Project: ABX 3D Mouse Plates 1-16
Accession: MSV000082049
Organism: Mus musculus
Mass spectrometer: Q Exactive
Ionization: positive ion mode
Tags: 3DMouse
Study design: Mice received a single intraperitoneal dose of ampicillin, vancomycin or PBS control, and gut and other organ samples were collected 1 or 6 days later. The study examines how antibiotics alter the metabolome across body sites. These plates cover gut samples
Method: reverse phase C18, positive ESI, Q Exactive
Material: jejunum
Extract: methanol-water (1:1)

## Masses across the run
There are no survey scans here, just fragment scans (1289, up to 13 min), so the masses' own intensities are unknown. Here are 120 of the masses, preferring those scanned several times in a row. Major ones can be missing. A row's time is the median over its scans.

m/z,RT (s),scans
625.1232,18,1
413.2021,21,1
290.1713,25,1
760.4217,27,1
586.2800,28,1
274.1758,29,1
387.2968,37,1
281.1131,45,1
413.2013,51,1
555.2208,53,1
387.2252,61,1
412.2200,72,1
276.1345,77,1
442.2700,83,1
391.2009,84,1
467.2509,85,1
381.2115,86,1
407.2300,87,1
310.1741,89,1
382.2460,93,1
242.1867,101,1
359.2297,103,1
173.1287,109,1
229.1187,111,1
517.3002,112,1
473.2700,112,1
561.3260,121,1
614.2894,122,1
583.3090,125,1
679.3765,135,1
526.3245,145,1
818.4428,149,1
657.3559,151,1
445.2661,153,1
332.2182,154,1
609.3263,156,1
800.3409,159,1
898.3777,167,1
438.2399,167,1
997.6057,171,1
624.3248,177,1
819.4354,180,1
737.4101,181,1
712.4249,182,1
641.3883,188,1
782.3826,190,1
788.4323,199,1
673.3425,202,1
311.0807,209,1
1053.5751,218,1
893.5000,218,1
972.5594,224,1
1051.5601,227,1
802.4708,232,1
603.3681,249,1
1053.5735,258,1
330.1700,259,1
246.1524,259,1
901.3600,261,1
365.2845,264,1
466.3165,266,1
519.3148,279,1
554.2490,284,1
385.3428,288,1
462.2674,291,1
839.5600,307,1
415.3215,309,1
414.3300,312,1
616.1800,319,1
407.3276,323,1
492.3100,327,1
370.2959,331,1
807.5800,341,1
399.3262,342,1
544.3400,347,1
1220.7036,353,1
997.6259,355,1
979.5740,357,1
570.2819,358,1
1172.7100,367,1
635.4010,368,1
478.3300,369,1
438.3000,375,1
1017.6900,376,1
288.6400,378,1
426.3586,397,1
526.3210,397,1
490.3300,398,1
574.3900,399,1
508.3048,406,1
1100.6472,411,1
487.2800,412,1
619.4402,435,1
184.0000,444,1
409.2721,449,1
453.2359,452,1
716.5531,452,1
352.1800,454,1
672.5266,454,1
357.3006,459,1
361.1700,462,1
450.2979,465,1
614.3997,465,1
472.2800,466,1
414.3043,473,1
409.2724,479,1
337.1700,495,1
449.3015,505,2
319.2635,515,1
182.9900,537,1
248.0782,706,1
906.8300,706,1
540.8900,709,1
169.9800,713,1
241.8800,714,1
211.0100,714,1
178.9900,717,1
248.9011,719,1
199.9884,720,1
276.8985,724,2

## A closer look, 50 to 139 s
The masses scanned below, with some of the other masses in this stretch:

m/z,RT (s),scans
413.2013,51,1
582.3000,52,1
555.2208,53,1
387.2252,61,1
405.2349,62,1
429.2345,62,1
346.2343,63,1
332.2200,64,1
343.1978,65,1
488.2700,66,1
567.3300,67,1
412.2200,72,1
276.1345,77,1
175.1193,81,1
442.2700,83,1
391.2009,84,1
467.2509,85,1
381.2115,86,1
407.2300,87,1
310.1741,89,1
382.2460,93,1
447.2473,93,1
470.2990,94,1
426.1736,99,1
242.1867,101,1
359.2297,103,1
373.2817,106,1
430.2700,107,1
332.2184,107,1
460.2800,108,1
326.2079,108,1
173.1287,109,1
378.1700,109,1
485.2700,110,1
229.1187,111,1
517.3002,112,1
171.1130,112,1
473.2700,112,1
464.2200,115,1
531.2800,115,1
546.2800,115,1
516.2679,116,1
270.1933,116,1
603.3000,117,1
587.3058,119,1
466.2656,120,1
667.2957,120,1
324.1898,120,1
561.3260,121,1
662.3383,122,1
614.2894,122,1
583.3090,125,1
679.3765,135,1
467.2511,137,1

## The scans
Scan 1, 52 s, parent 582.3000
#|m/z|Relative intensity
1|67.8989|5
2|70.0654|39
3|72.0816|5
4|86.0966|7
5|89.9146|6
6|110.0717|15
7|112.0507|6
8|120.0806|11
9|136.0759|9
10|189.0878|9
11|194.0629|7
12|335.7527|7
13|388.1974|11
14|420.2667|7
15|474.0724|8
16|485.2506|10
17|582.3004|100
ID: Ion formula probably C27H41N7NaO6+. This ion alone may not settle the call. (p = 0.72).
Fragment ions: 70.0654 C4H8N+ | 72.0816 C4H10N+ | 86.0966 C5H12N+ | 110.0717 C5H8N3+ | 112.0507 C4H6N3O+ | 120.0806 C8H10N+ | 136.0759 C8H10NO+ | 582.3004 precursor

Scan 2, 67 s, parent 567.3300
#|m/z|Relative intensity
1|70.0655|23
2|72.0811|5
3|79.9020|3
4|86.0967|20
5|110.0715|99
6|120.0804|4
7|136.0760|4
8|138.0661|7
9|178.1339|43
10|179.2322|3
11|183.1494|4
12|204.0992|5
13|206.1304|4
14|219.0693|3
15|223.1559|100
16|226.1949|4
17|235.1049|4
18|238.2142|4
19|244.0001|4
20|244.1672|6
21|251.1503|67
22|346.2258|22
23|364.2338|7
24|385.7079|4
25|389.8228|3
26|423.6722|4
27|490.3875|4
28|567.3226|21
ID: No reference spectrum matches. No confident formula. Low-mass fragments fit 138.0661 C6H8N3O+, 110.0715 C5H8N3+, 86.0967 C5H12N+, 72.0811 C4H10N+, 70.0655 C4H8N+. Commonly read as 110.0715 (histidine immonium), 86.0967 (leucine or isoleucine immonium), 70.0655 (proline immonium), though other structures fit.

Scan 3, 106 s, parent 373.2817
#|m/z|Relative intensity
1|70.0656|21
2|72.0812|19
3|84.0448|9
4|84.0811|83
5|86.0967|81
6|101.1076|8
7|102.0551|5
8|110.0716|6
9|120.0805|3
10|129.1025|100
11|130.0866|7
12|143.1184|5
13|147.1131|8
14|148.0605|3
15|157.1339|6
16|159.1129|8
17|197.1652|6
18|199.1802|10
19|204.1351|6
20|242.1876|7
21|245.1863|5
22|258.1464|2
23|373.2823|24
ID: [M+H]+ of C18H36N4O4; a weak lead is Lys-Ile-Leu, CCC(C)C(NC(=O)C(N)CCCCN)C(=O)NC(CC(C)C)C(=O)O or something close to it. (p = 0.52). Class: Polypeptides.
Fragment ions: 70.0656 C4H8N+ | 72.0812 C4H10N+ | 84.0448 C4H6NO+ | 84.0811 C5H10N+ | 86.0967 C5H12N+ | 101.1076 C5H13N2+ | 102.0551 C4H8NO2+ | 110.0716 C5H8N3+ | 130.0866 C6H12NO2+ | 143.1184 C7H15N2O+ | 147.1131 C6H15N2O2+ | 157.1339 C8H17N2O+ | 159.1129 C7H15N2O2+ | 197.1652 C11H21N2O+ | 199.1802 C11H23N2O+ | 204.1351 C8H18N3O3+ | 242.1876 C12H24N3O2+ | 245.1863 C12H25N2O3+ | 373.2823 precursor

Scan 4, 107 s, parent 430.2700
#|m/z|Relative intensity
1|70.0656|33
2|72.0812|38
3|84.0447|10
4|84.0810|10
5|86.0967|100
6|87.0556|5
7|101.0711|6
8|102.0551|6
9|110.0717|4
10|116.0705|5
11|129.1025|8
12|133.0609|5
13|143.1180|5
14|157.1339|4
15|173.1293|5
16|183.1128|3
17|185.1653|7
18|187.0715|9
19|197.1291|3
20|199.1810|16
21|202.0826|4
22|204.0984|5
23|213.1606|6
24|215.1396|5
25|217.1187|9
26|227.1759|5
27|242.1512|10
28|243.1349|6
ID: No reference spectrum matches. Candidate ion formulas, none certain: C24H36N3O4+, score 0.52. If right, neutral C24H35N3O4, [M+H]+. If C24H36N3O4+: assigned ions: 243.1349 C11H19N2O4+, 242.1512 C11H20N3O3+, 227.1759 C12H23N2O2+, 217.1187 C9H17N2O4+, 215.1396 C10H19N2O3+, 213.1606 C11H21N2O2+, 204.0984 C7H14N3O4+, 202.0826 C7H12N3O4+, 199.1810 C11H23N2O+, 187.0715 C7H11N2O4+, 185.1653 C10H21N2O+, 173.1293 C8H17N2O2+, 157.1339 C8H17N2O+, 143.1180 C7H15N2O+, 133.0609 C4H9N2O3+, 116.0705 C5H10NO2+, 110.0717 C5H8N3+, 102.0551 C4H8NO2+, 101.0711 C4H9N2O+, 87.0556 C3H7N2O+, 86.0967 C5H12N+, 84.0810 C5H10N+, 84.0447 C4H6NO+, 72.0812 C4H10N+, 70.0656 C4H8N+.

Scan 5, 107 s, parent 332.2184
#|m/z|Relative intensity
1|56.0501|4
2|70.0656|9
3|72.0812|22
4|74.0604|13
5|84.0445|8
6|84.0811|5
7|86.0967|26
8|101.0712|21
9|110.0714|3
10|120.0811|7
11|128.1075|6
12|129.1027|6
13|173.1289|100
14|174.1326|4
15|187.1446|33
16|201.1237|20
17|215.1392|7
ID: Likely formula C15H29N3O5 ([M+H]+, ion C15H30N3O5+). (p = 0.98).
Ranked candidates for C15H29N3O5 [M+H]+: Thr-Val-Leu, CC(C)CC(NC(=O)C(NC(=O)C(N)C(C)O)C(C)C)C(=O)O 0.20 | Thr-Val-Ile, CCC(C)C(NC(=O)C(NC(=O)C(N)C(C)O)C(C)C)C(=O)O 0.14 | something else 0.66
Fragment ions: 70.0656 C4H8N+ | 72.0812 C4H10N+ | 74.0604 C3H8NO+ | 84.0445 C4H6NO+ | 84.0811 C5H10N+ | 86.0967 C5H12N+ | 101.0712 C4H9N2O+ | 120.0811 C8H10N+ | 128.1075 C7H14NO+ | 173.1289 C8H17N2O2+ | 187.1446 C9H19N2O2+ | 201.1237 C9H17N2O3+ | 215.1392 C10H19N2O3+

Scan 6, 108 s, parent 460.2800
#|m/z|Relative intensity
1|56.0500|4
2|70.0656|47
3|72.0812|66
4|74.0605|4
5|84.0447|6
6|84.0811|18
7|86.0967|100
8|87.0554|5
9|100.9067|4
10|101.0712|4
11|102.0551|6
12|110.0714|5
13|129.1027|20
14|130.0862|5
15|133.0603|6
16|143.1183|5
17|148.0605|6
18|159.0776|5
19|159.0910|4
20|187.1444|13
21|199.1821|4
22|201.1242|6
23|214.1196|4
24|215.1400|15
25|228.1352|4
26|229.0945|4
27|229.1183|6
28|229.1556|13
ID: Ion formula probably C21H44NNaO6P+. The call may need more than this one scan. (p = 0.60).
Fragment ions: 56.0500 C3H6N+ | 70.0656 C4H8N+ | 72.0812 C4H10N+ | 84.0447 C4H6NO+ | 84.0811 C5H10N+ | 86.0967 C5H12N+ | 102.0551 C4H8NO2+ | 130.0862 C6H12NO2+

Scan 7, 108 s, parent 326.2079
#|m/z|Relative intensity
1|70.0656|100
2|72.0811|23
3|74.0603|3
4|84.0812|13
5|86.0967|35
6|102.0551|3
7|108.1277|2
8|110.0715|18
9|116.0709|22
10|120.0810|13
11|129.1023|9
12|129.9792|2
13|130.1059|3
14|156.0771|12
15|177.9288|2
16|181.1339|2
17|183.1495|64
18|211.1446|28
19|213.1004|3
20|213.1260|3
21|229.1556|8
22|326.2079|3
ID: [M+H]+ of C16H27N3O4; a weak lead is Pro-Ile-Pro, CCC(C)C(NC(=O)C1CCCN1)C(=O)N1CCCC1C(=O)O or something close to it. (p = 0.50).
Ranked candidates for C16H27N3O4 [M+H]+: Pro-Ile-Pro, CCC(C)C(NC(=O)C1CCCN1)C(=O)N1CCCC1C(=O)O 0.39 | Pro-Leu-Pro, CC(C)CC(NC(=O)C1CCCN1)C(=O)N1CCCC1C(=O)O 0.07 | Ile-Pro-Pro, CCC(C)C(N)C(=O)N1CCCC1C(=O)N1CCCC1C(=O)O 0.04 | something else 0.50
Fragment ions: 70.0656 C4H8N+ | 72.0811 C4H10N+ | 84.0812 C5H10N+ | 86.0967 C5H12N+ | 110.0715 C5H8N3+ | 116.0709 C5H10NO2+ | 120.0810 C8H10N+ | 156.0771 C6H10N3O2+ | 183.1495 C10H19N2O+ | 211.1446 C11H19N2O2+ | 229.1556 C11H21N2O3+ loss of C5H7NO | 326.2079 precursor

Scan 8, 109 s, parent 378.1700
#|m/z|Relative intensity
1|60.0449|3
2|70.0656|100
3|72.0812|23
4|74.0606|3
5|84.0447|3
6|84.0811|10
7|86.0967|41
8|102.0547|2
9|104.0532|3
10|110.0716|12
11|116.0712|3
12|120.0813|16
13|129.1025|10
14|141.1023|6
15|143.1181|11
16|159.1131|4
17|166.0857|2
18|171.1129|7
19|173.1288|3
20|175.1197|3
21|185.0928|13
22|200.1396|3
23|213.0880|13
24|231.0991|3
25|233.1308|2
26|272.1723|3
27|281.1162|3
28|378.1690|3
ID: Likely formula C15H27N3O6S ([M+H]+, ion C15H28N3O6S+). This scan alone may not settle the call. (p = 0.90).
Ranked candidates for C15H27N3O6S [M+H]+: Ile-Asp-Met, CCC(C)C(N)C(=O)NC(CC(=O)O)C(=O)NC(CCSC)C(=O)O 0.06 | Leu-Asp-Met, CSCCC(NC(=O)C(CC(=O)O)NC(=O)C(N)CC(C)C)C(=O)O 0.04 | something else 0.90
Fragment ions: 70.0656 C4H8N+ | 72.0812 C4H10N+ | 84.0811 C5H10N+ | 86.0967 C5H12N+ | 110.0716 C5H8N3+ | 120.0813 C8H10N+ | 141.1023 C7H13N2O+ | 143.1181 C7H15N2O+ | 171.1129 C8H15N2O2+ | 185.0928 C8H13N2O3+ | 213.0880 C9H13N2O4+ | 378.1690 precursor

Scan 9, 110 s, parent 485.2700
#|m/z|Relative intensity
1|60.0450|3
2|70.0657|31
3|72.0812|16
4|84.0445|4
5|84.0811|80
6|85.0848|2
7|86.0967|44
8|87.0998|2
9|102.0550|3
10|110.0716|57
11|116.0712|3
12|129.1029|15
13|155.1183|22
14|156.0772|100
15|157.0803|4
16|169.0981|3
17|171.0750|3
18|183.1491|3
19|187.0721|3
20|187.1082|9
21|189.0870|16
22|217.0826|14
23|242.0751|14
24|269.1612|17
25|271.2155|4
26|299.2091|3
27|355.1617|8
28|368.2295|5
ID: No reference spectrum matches. No confident formula. Low-mass fragments fit 156.0772 C6H10N3O2+, 155.1183 C8H15N2O+, 110.0716 C5H8N3+, 86.0967 C5H12N+, 84.0811 C5H10N+, 72.0812 C4H10N+, 70.0657 C4H8N+. Commonly read as 110.0716 (histidine immonium), 86.0967 (leucine or isoleucine immonium), 84.0811 (lysine or pipecolate immonium), though other structures fit.

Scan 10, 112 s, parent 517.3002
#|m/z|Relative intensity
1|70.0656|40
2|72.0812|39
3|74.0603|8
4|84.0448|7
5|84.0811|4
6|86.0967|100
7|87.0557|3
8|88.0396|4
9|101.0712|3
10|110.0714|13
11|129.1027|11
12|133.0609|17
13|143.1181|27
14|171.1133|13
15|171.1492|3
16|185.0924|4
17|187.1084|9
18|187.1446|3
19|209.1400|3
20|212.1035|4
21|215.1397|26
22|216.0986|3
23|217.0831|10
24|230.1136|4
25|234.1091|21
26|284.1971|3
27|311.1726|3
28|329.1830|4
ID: Ion formula probably C22H41N6O8+. This scan alone may not settle the call. (p = 0.68).
Fragment ions: 70.0656 C4H8N+ | 72.0812 C4H10N+ | 74.0603 C3H8NO+ | 84.0448 C4H6NO+ | 86.0967 C5H12N+ | 88.0396 C3H6NO2+ | 110.0714 C5H8N3+ | 133.0609 C4H9N2O3+ | 143.1181 C7H15N2O+ | 171.1133 C8H15N2O2+ | 187.1084 C8H15N2O3+ | 212.1035 C9H14N3O3+ | 215.1397 C10H19N2O3+ | 234.1091 C8H16N3O5+

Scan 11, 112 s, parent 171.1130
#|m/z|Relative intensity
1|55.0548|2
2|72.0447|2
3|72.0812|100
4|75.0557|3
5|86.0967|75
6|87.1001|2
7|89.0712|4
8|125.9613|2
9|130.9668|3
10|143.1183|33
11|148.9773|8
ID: Likely formula C8H14N2O2 ([M+H]+, ion C8H15N2O2+). (p = 0.72).
Ranked candidates for C8H14N2O2 [M+H]+: 2-methyl-5-propan-2-yl-2,5-dihydropyrazine-3,6-diol, CC1N=C(O)C(C(C)C)N=C1O 0.12 | 3-(2-methylpropyl)piperazine-2,5-dione, CC(C)CC1NC(=O)CNC1=O 0.04 | something else 0.84
Fragment ions: 72.0812 C4H10N+ loss of C4H5NO2 | 86.0967 C5H12N+ loss of C3H3NO2 | 89.0712 C3H9N2O+ loss of C5H6O | 143.1183 C7H15N2O+ loss of CO

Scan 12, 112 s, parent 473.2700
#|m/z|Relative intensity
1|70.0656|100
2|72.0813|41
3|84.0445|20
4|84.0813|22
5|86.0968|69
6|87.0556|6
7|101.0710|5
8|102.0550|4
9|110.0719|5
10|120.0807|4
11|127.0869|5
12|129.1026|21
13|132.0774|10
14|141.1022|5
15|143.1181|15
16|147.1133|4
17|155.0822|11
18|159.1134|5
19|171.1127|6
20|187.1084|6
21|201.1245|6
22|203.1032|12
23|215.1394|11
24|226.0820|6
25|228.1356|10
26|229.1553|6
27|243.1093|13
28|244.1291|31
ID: Likely formula C20H36N6O7 ([M+H]+, ion C20H37N6O7+). This scan alone may not settle the call. (p = 0.73).
Fragment ions: 70.0656 C4H8N+ | 72.0813 C4H10N+ | 84.0445 C4H6NO+ | 84.0813 C5H10N+ | 86.0968 C5H12N+ | 87.0556 C3H7N2O+ | 101.0710 C4H9N2O+ | 102.0550 C4H8NO2+ | 110.0719 C5H8N3+ | 120.0807 C8H10N+ | 127.0869 C6H11N2O+ | 132.0774 C4H10N3O2+ | 141.1022 C7H13N2O+ | 143.1181 C7H15N2O+ | 147.1133 C6H15N2O2+ | 155.0822 C7H11N2O2+ | 159.1134 C7H15N2O2+ | 171.1127 C8H15N2O2+ | 187.1084 C8H15N2O3+ | 201.1245 C9H17N2O3+ | 203.1032 C8H15N2O4+ | 215.1394 C10H19N2O3+ | 226.0820 C9H12N3O4+ | 228.1356 C10H18N3O3+ | 229.1553 C11H21N2O3+ | 243.1093 C9H15N4O4+ | 244.1291 C10H18N3O4+

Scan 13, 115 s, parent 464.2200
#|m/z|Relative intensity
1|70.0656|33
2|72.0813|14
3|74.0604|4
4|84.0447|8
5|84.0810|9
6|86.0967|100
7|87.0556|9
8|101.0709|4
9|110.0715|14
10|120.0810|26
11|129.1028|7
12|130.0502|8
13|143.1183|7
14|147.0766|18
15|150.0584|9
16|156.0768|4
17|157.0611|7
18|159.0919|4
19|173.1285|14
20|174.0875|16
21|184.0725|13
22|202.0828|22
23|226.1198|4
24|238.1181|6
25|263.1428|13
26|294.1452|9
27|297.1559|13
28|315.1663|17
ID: Likely formula C18H33N5O7S ([M+H]+, ion C18H34N5O7S+). (p = 0.82).
Ranked candidates for C18H33N5O7S [M+H]+: CCC(C)C(NC(=O)C(CO)NC(=O)C(N)CC(N)=O)C(=O)NC(CCSC)C(=O)O (in silico) 0.10 | CSCCC(NC(=O)C(CC(C)C)NC(=O)C(CO)NC(=O)C(N)CC(N)=O)C(=O)O (in silico) 0.06 | something else 0.84
Fragment ions: 70.0656 C4H8N+ | 72.0813 C4H10N+ | 84.0447 C4H6NO+ | 84.0810 C5H10N+ | 86.0967 C5H12N+ | 87.0556 C3H7N2O+ | 110.0715 C5H8N3+ | 120.0810 C8H10N+ | 130.0502 C5H8NO3+ | 143.1183 C7H15N2O+ | 147.0766 C5H11N2O3+ | 150.0584 C5H12NO2S+ | 157.0611 C6H9N2O3+ | 159.0919 C10H11N2+ | 173.1285 C8H17N2O2+ | 174.0875 C6H12N3O3+ | 202.0828 C7H12N3O4+ | 226.1198 C10H16N3O3+ | 238.1181 C11H16N3O3+ | 263.1428 C11H23N2O3S+ | 294.1452 C14H20N3O4+ | 297.1559 C13H21N4O4+ | 315.1663 C13H23N4O5+

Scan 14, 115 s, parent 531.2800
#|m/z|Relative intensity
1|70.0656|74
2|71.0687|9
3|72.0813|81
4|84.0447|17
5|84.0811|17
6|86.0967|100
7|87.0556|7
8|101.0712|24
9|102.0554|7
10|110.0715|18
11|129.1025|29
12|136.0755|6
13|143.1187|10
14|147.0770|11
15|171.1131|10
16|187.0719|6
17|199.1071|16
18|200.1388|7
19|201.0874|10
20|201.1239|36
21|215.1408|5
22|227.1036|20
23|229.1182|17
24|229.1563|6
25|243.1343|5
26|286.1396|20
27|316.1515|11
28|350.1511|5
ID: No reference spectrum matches. No confident formula. Low-mass fragments fit 171.1131 C8H15N2O2+, 147.0770 C5H11N2O3+, 143.1187 C7H15N2O+, 110.0715 C5H8N3+, 102.0554 C4H8NO2+, 101.0712 C4H9N2O+, 87.0556 C3H7N2O+, 86.0967 C5H12N+, 84.0811 C5H10N+, 84.0447 C4H6NO+, 72.0813 C4H10N+, 70.0656 C4H8N+. Commonly read as 110.0715 (histidine immonium), 86.0967 (leucine or isoleucine immonium), 84.0811 (lysine or pipecolate immonium), though other structures fit.

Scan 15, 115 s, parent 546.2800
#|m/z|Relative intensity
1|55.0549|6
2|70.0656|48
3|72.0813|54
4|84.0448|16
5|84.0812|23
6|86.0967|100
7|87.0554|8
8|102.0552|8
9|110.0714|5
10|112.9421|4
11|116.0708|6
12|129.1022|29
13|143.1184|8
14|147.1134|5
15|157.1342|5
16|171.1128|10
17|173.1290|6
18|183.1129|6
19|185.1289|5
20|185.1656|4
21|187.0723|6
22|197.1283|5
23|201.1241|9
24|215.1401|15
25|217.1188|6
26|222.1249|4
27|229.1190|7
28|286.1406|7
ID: Ion formula probably C23H40N5O10+. The call may need more than this one scan. (p = 0.71).
Fragment ions: 55.0549 C4H7+ | 70.0656 C4H8N+ | 72.0813 C4H10N+ | 84.0448 C4H6NO+ | 84.0812 C5H10N+ | 86.0967 C5H12N+ | 87.0554 C3H7N2O+ | 102.0552 C4H8NO2+ | 110.0714 C5H8N3+ | 116.0708 C5H10NO2+ | 143.1184 C7H15N2O+ | 147.1134 C6H15N2O2+ | 157.1342 C8H17N2O+ | 171.1128 C8H15N2O2+ | 173.1290 C8H17N2O2+ | 183.1129 C9H15N2O2+ | 185.1289 C9H17N2O2+ | 185.1656 C10H21N2O+ | 187.0723 C7H11N2O4+ | 197.1283 C10H17N2O2+ | 201.1241 C9H17N2O3+ | 215.1401 C10H19N2O3+ | 217.1188 C9H17N2O4+ | 222.1249 C11H16N3O2+ | 229.1190 C10H17N2O4+ | 286.1406 C12H20N3O5+

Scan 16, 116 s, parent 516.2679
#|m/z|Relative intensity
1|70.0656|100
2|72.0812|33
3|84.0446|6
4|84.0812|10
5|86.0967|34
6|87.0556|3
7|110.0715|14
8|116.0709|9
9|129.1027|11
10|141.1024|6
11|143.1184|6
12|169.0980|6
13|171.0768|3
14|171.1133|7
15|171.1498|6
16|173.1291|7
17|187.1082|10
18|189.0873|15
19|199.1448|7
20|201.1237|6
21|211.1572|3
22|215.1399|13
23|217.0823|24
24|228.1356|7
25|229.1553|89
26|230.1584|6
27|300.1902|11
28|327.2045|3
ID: Ion formula probably C22H38N5O9+. This ion alone may not settle the call. (p = 0.52).
Fragment ions: 70.0656 C4H8N+ | 72.0812 C4H10N+ | 84.0446 C4H6NO+ | 84.0812 C5H10N+ | 86.0967 C5H12N+ | 110.0715 C5H8N3+ | 116.0709 C5H10NO2+ | 141.1024 C7H13N2O+ | 143.1184 C7H15N2O+ | 169.0980 C8H13N2O2+ | 171.1133 C8H15N2O2+ | 171.1498 C9H19N2O+ | 173.1291 C8H17N2O2+ | 187.1082 C8H15N2O3+ | 189.0873 C7H13N2O4+ | 199.1448 C10H19N2O2+ | 201.1237 C9H17N2O3+ | 215.1399 C10H19N2O3+ | 217.0823 C8H13N2O5+ | 228.1356 C10H18N3O3+ | 229.1553 C11H21N2O3+

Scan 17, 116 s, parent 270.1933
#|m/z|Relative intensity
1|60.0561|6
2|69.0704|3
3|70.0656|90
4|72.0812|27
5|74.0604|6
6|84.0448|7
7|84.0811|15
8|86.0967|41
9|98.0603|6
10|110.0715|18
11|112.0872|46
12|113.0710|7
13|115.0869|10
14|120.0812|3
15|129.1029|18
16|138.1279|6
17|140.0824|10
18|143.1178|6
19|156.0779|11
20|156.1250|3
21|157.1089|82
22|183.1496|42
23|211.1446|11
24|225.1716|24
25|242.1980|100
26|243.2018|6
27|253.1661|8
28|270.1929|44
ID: Ion formula probably C12H24N5O2+. (p = 0.82). Class: Carboxylic acids and derivatives.
Fragment ions: 70.0656 C4H8N+ | 72.0812 C4H10N+ | 74.0604 C3H8NO+ | 84.0448 C4H6NO+ | 84.0811 C5H10N+ | 86.0967 C5H12N+ | 98.0603 C5H8NO+ | 110.0715 C5H8N3+ | 112.0872 C5H10N3+ | 113.0710 C5H9N2O+ | 115.0869 C5H11N2O+ | 138.1279 C9H16N+ | 140.0824 C6H10N3O+ | 143.1178 C7H15N2O+ | 156.0779 C6H10N3O2+ | 157.1089 C6H13N4O+ | 183.1496 C10H19N2O+ loss of C2H5N3O | 211.1446 C11H19N2O2+ loss of CH5N3 | 225.1716 C11H21N4O+ loss of CH3NO | 242.1980 C11H24N5O+ loss of CO | 253.1661 C12H21N4O2+ loss of NH3 | 270.1929 precursor

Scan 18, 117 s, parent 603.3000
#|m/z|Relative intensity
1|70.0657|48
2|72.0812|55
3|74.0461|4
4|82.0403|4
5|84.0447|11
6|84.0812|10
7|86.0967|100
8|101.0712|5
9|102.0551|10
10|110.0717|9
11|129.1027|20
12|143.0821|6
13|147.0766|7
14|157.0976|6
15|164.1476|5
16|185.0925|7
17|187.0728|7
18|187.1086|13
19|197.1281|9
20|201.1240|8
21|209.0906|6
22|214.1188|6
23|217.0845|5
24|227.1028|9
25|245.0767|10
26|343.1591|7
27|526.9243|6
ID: Ion formula probably C25H43N6O11+. This ion alone may not settle the call. (p = 0.69).
Fragment ions: 70.0657 C4H8N+ | 72.0812 C4H10N+ | 82.0403 C3H4N3+ | 84.0447 C4H6NO+ | 84.0812 C5H10N+ | 86.0967 C5H12N+ | 101.0712 C4H9N2O+ | 102.0551 C4H8NO2+ | 110.0717 C5H8N3+ | 143.0821 C6H11N2O2+ | 147.0766 C5H11N2O3+ | 157.0976 C7H13N2O2+ | 185.0925 C8H13N2O3+ | 187.0728 C8H7N6+ | 187.1086 C8H15N2O3+ | 197.1281 C10H17N2O2+ | 201.1240 C9H17N2O3+ | 214.1188 C9H16N3O3+ | 217.0845 C9H9N6O+ | 227.1028 C10H15N2O4+ | 245.0767 C9H13N2O6+

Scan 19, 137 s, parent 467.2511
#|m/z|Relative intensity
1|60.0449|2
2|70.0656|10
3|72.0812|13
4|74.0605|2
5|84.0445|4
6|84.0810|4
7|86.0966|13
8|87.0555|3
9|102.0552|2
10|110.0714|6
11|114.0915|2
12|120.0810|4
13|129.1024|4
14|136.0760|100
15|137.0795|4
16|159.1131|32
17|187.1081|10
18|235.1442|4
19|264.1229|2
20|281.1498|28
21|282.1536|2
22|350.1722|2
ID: Likely formula C22H34N4O7 ([M+H]+, ion C22H35N4O7+). (p = 0.93). Class: Polypeptides.
Ranked candidates for C22H34N4O7 [M+H]+: CC(C)C(NC(=O)C(Cc1ccc(O)cc1)NC(=O)C(NC(=O)C(N)CO)C(C)C)C(=O)O (in silico) 0.22 | something else 0.78
Fragment ions: 70.0656 C4H8N+ | 72.0812 C4H10N+ | 84.0810 C5H10N+ | 86.0966 C5H12N+ | 110.0714 C5H8N3+ | 120.0810 C8H10N+ | 136.0760 C8H10NO+ | 159.1131 C7H15N2O2+ | 187.1081 C8H15N2O3+ | 281.1498 C14H21N2O4+

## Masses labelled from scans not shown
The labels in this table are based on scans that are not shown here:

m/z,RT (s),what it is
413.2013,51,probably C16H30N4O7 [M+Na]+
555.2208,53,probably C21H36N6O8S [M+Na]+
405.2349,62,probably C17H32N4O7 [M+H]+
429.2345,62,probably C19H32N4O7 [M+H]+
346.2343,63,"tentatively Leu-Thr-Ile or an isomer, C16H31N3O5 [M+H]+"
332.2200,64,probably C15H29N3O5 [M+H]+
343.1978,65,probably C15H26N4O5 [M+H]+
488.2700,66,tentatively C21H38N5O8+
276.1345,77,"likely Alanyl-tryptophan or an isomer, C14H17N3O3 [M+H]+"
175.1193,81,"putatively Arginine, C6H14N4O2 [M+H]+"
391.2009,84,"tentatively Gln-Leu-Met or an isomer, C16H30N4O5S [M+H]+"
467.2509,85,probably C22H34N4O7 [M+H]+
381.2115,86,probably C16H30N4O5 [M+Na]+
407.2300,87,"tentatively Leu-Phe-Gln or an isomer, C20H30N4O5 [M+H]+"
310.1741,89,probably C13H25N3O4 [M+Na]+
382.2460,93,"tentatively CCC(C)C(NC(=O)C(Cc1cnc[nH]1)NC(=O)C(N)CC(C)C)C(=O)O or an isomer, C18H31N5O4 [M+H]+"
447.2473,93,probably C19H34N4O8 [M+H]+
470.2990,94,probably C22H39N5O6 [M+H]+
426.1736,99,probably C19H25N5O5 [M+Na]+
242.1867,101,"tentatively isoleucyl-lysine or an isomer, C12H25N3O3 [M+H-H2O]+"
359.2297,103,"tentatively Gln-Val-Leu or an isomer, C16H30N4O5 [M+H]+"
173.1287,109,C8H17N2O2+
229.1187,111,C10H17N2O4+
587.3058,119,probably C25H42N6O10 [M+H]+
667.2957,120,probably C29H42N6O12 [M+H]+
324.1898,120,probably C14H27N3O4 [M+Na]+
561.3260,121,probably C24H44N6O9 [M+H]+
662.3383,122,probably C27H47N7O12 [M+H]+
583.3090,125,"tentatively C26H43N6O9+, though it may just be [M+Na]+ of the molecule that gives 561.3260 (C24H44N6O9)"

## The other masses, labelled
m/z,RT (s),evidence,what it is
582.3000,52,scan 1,tentatively C27H41N7NaO6+
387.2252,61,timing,probably [M+H-H2O]+ of the molecule that gives 405.2349 (C17H32N4O7)
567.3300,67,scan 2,unassigned
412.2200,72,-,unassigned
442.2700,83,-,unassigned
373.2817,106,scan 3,"tentatively Lys-Ile-Leu or an isomer, C18H36N4O4 [M+H]+"
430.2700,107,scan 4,unassigned
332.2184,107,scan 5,probably C15H29N3O5 [M+H]+
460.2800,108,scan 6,tentatively C21H44NNaO6P+
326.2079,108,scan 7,"tentatively Pro-Ile-Pro or an isomer, C16H27N3O4 [M+H]+"
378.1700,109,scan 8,probably C15H27N3O6S [M+H]+
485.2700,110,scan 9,unassigned
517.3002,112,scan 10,tentatively C22H41N6O8+
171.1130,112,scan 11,probably C8H14N2O2 [M+H]+
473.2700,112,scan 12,probably C20H36N6O7 [M+H]+
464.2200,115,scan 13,probably C18H33N5O7S [M+H]+
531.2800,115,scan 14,unassigned
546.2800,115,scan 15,tentatively C23H40N5O10+
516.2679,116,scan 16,tentatively C22H38N5O9+
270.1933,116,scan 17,tentatively C12H24N5O2+
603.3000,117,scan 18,tentatively C25H43N6O11+
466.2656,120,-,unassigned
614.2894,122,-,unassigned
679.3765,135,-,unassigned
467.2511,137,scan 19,probably C22H34N4O7 [M+H]+

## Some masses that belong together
- At 62 s, 2 masses probably come from one molecule, C17H32N4O7: 405.2349 [M+H]+ and 387.2252 [M+H-H2O]+.